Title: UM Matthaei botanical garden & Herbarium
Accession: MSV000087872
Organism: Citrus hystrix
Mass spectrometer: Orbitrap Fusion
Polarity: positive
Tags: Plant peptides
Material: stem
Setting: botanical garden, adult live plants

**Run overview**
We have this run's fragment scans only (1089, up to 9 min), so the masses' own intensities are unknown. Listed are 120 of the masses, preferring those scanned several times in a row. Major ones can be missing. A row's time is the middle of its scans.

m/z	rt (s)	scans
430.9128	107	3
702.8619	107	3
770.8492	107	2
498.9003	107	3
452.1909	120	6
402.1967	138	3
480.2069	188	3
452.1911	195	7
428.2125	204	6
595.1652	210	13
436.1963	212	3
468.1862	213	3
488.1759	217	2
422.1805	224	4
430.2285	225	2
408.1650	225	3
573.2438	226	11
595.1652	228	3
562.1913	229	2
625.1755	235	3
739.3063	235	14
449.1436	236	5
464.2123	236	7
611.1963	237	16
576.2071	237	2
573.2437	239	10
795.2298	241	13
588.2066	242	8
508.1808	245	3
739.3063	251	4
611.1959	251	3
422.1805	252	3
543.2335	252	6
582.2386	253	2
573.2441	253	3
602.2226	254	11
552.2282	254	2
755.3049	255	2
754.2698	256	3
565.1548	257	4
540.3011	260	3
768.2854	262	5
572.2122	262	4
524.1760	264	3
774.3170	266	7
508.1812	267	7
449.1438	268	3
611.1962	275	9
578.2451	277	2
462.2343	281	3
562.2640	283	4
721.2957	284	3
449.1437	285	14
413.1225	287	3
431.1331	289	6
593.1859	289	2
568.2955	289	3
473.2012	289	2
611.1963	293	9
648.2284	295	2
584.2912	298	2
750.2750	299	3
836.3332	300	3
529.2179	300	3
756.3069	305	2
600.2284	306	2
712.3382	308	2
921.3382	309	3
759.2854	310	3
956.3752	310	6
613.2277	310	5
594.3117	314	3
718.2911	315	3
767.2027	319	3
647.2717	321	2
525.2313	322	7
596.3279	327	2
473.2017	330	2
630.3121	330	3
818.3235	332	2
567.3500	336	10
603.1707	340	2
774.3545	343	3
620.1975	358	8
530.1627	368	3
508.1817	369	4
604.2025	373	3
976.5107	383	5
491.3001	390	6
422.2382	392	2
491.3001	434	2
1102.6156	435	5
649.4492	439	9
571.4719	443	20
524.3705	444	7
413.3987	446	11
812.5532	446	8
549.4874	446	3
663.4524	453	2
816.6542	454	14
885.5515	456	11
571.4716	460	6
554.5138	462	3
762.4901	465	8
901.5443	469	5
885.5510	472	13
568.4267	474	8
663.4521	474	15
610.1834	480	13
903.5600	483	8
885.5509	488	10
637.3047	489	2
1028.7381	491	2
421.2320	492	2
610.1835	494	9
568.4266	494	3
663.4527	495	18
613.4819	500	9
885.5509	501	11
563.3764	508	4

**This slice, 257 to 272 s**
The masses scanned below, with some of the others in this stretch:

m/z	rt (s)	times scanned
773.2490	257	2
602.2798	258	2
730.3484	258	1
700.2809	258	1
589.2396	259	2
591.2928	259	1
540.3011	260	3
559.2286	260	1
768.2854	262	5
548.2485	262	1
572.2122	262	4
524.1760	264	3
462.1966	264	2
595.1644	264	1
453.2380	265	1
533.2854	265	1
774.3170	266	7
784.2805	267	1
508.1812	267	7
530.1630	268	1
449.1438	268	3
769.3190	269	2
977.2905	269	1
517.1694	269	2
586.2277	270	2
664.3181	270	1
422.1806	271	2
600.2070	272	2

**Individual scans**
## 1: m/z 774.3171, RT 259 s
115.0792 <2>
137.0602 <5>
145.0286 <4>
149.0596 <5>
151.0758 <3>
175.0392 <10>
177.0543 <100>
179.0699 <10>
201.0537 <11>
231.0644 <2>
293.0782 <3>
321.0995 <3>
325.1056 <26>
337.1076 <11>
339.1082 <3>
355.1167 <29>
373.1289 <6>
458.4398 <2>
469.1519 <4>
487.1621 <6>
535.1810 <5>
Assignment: Fragment formulas: 355.1167 C20H19O6+, 337.1076 C20H17O5+, 325.1056 C19H17O5+, 201.0537 C12H9O3+, 177.0543 C10H9O3+, 175.0392 C10H7O3+. C35H52NO18+; most likely C35H48O18 as [M+NH4]+. No structure assigned.

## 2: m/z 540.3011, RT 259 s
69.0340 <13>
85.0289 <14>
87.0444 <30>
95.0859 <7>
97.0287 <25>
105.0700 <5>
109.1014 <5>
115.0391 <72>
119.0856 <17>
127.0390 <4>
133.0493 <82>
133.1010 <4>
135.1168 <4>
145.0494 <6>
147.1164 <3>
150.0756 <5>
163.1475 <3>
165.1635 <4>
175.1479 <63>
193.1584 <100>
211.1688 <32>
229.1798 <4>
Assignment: Assigned ions: 193.1584 C13H21O+, 133.0493 C5H9O4+, 115.0391 C5H7O3+. C24H46NO12+; most likely C24H42O12 as [M+NH4]+. No structure assigned.

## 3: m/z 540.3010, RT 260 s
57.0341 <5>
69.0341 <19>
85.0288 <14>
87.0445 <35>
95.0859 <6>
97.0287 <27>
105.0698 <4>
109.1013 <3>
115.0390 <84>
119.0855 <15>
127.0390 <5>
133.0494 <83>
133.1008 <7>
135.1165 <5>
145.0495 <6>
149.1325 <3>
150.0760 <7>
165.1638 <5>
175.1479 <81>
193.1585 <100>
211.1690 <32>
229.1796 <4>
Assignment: Fragments: 211.1690 C13H23O2+, 193.1585 C13H21O+, 175.1479 C13H19+, 133.0494 C5H9O4+, 115.0390 C5H7O3+, 87.0445 C4H7O2+. C24H46NO12+; most likely C24H42O12 as [M+NH4]+. No structure assigned.

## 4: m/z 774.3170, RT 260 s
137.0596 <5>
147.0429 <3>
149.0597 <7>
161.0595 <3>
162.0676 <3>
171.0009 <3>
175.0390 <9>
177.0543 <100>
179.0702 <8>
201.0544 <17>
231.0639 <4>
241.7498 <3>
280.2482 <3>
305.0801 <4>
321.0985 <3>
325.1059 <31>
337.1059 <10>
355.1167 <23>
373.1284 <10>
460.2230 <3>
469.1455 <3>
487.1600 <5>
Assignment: Fragments: 373.1284 C20H21O7+, 355.1167 C20H19O6+, 337.1059 C20H17O5+, 325.1059 C19H17O5+, 201.0544 C12H9O3+, 177.0543 C10H9O3+. C35H52NO18+; most likely C35H48O18 as [M+NH4]+. No structure assigned.

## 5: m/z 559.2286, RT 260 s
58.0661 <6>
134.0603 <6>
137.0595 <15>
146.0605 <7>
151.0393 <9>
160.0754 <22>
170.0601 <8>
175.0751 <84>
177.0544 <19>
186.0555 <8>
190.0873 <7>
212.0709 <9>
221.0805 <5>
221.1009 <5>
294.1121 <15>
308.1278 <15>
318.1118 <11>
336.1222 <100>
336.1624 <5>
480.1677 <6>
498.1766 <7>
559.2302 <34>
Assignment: Ion formula probably C28H35N2O10+. This scan alone may not settle the call.
Structure candidates for C28H34N2O10 [M+H]+, most likely first: CNCCc1c[nH]c2ccc(OC3OC(COC(=O)C=Cc4cc(OC)c(O)c(OC)c4)C(O)C(O)C3O)cc12 (in silico): 0.10 | something else: 0.90

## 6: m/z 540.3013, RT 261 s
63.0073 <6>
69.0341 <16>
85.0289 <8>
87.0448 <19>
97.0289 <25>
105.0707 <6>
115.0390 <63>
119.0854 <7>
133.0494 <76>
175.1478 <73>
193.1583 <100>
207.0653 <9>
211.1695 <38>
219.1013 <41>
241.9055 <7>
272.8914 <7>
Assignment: Assigned product ions: 193.1583 C13H21O+, 133.0494 C5H9O4+. C24H46NO12+; most likely C24H42O12 as [M+NH4]+. No structure assigned.

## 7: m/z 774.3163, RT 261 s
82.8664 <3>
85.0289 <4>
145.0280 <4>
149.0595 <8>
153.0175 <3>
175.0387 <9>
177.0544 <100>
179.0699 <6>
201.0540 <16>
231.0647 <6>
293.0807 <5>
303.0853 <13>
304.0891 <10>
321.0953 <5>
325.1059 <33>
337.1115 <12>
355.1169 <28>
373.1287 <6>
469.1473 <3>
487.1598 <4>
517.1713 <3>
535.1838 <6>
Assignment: Assigned ions: 355.1169 C20H19O6+, 337.1115 C13H21O10+, 325.1059 C19H17O5+, 303.0853 C16H15O6+, 201.0540 C12H9O3+, 177.0544 C10H9O3+. C35H52NO18+; most likely C35H48O18 as [M+NH4]+. No structure assigned.

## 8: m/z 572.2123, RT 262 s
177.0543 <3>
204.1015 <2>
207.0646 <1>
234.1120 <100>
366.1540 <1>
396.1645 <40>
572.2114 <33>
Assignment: Assigned product ions: 396.1645 C19H26NO8+, 234.1120 C13H16NO3+. Ion formula probably C29H34NO11+.

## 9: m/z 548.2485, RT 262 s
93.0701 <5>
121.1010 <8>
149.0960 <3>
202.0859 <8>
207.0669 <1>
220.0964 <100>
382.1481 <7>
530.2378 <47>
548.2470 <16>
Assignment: The ion is C28H38NO10+.

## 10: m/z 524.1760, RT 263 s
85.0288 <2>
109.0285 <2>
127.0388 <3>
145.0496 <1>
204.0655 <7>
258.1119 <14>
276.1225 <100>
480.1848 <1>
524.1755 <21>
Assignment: Ion formula probably C24H30NO12+. This scan alone may not settle the call.

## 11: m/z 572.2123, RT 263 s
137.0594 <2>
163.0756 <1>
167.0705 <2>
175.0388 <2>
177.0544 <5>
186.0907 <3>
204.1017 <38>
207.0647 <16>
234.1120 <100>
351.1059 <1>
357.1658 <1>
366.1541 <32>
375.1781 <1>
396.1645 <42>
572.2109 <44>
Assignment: Fragments: 396.1645 C19H26NO8+, 366.1541 C18H24NO7+, 234.1120 C13H16NO3+, 204.1017 C12H14NO2+. Ion formula probably C29H34NO11+.

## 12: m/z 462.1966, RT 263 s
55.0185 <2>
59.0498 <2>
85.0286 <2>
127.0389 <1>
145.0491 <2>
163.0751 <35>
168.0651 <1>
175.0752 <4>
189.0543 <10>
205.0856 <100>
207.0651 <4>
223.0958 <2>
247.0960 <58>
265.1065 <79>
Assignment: Fragment formulas: 265.1065 C14H17O5+, 247.0960 C14H15O4+, 207.0651 C11H11O4+, 205.0856 C12H13O3+, 189.0543 C11H9O3+, 163.0751 C10H11O2+. C20H32NO11+; most likely C20H28O11 as [M+NH4]+. No structure assigned.

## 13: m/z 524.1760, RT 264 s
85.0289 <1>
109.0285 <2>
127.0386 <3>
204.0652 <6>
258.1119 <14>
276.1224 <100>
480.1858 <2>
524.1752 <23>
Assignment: Ion formula probably C24H30NO12+. This scan alone may not settle the call.

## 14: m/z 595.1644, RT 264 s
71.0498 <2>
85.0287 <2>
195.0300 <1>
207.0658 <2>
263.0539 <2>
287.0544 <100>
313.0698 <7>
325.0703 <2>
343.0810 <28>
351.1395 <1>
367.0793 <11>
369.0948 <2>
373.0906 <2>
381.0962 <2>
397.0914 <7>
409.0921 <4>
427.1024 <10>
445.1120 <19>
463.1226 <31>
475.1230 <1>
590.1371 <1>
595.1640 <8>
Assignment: Assigned ions: 463.1226 C22H23O11+, 445.1120 C22H21O10+, 343.0810 C18H15O7+, 287.0544 C15H11O6+. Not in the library, but it fragments like Polygalaxanthone XI (COc1cc2c(=O)c3c(O)c(C4OC(CO)C(O)C(O)C4OC4OCC(O)(CO)C4O)c(O)cc3oc2cc1O) offset by +26.0157 = +C2H2. 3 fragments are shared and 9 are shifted. Formula C27H30O15, [M+H]+. Treat the relationship as a lead only.

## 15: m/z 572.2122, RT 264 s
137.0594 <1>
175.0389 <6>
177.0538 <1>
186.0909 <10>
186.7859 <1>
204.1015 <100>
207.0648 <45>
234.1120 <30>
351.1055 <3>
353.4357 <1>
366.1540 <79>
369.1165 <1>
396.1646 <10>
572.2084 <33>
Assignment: Ion formula probably C29H34NO11+. This scan alone may not settle the call.

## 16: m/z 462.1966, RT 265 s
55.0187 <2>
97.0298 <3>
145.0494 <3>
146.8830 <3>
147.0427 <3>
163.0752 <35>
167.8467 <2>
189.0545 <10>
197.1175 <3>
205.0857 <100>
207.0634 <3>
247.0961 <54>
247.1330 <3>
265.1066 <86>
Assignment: Fragments: 265.1066 C14H17O5+, 247.0961 C14H15O4+, 205.0857 C12H13O3+, 189.0545 C11H9O3+, 163.0752 C10H11O2+. C20H32NO11+; most likely C20H28O11 as [M+NH4]+. No structure assigned.

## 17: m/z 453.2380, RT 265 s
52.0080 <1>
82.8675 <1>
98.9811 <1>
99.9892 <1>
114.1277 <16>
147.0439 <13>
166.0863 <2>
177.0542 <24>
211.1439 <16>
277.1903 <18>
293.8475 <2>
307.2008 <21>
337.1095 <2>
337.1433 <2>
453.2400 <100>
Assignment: Peaks explained: 307.2008 C17H27N2O3+, 277.1903 C16H25N2O2+, 211.1439 C11H19N2O2+, 177.0542 C10H9O3+. Ion formula probably C26H33N2O5+.
Structure candidates for C26H32N2O5 [M+H]+, most likely first: CCOCCCNC(=O)C1CC(c2ccccc2)CN1C(=O)c1cc(C2CC2)c(O)cc1O: 0.11 | something else: 0.89

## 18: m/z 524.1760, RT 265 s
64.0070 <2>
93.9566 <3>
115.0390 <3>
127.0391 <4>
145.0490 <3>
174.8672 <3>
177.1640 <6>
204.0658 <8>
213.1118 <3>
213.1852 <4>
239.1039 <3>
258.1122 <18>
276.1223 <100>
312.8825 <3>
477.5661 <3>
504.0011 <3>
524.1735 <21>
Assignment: Ion formula probably C24H30NO12+. This scan alone may not settle the call.

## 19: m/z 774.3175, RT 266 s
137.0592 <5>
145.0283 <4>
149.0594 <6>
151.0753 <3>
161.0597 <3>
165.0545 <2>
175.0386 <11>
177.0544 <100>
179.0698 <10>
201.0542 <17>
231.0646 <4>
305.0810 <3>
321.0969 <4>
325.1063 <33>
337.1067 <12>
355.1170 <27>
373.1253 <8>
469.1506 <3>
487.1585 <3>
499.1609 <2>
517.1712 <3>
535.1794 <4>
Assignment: Assigned product ions: 355.1170 C20H19O6+, 337.1067 C20H17O5+, 325.1063 C19H17O5+, 201.0542 C12H9O3+, 177.0544 C10H9O3+, 175.0386 C10H7O3+. C35H52NO18+; most likely C35H48O18 as [M+NH4]+. No structure assigned.

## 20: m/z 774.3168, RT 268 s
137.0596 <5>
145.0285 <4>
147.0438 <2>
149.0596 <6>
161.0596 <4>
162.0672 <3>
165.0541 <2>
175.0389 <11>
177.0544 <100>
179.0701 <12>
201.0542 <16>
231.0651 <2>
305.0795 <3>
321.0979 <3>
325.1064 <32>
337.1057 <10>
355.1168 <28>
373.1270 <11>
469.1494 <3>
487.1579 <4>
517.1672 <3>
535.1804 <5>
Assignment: Fragment formulas: 355.1168 C20H19O6+, 325.1064 C19H17O5+, 177.0544 C10H9O3+. C35H52NO18+; most likely C35H48O18 as [M+NH4]+. No structure assigned.

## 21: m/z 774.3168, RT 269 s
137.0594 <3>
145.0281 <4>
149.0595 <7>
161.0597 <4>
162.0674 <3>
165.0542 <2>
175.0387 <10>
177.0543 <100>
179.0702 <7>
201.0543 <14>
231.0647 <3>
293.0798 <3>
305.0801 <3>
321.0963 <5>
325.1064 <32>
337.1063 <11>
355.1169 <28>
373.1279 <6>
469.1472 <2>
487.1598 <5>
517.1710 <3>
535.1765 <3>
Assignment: C35H52NO18+; most likely C35H48O18 as [M+NH4]+. No structure assigned.

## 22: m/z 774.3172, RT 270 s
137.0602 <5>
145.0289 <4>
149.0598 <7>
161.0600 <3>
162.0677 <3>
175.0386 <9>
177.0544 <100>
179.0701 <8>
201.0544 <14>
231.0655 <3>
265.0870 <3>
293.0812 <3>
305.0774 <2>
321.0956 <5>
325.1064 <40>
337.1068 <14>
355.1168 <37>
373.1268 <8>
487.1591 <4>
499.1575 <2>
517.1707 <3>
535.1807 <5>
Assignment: Assigned ions: 355.1168 C20H19O6+, 337.1068 C20H17O5+, 325.1064 C19H17O5+, 201.0544 C12H9O3+, 177.0544 C10H9O3+, 175.0386 C10H7O3+. C35H52NO18+; most likely C35H48O18 as [M+NH4]+. No structure assigned.

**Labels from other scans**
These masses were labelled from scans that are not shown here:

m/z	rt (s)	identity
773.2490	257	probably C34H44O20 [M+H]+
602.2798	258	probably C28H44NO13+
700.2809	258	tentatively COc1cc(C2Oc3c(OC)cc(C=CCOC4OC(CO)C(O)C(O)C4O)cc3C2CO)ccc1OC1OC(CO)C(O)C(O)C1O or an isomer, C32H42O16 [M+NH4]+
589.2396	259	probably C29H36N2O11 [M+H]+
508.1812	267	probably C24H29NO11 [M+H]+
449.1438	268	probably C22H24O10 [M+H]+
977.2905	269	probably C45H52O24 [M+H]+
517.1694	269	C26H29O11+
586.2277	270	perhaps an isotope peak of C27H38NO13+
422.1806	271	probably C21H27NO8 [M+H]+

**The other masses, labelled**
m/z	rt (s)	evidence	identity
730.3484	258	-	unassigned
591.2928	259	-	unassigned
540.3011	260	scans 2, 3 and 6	probably C24H42O12 [M+NH4]+
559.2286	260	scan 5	tentatively C28H35N2O10+
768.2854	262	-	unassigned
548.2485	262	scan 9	C28H38NO10+
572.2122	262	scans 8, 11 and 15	tentatively C29H34NO11+
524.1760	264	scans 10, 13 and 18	tentatively C24H30NO12+
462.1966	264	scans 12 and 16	probably C20H28O11 [M+NH4]+
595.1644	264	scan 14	probably C27H30O15 [M+H]+
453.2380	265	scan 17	tentatively C26H33N2O5+
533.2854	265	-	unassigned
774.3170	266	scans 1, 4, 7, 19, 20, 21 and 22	probably C35H48O18 [M+NH4]+
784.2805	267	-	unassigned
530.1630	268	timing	probably [M+Na]+ of the molecule that gives 508.1812 (C24H29NO11)
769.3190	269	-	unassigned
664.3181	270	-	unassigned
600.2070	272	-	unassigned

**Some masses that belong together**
- At 267 s, 2 masses probably come from one molecule, C24H29NO11: 508.1812 [M+H]+ and 530.1630 [M+Na]+.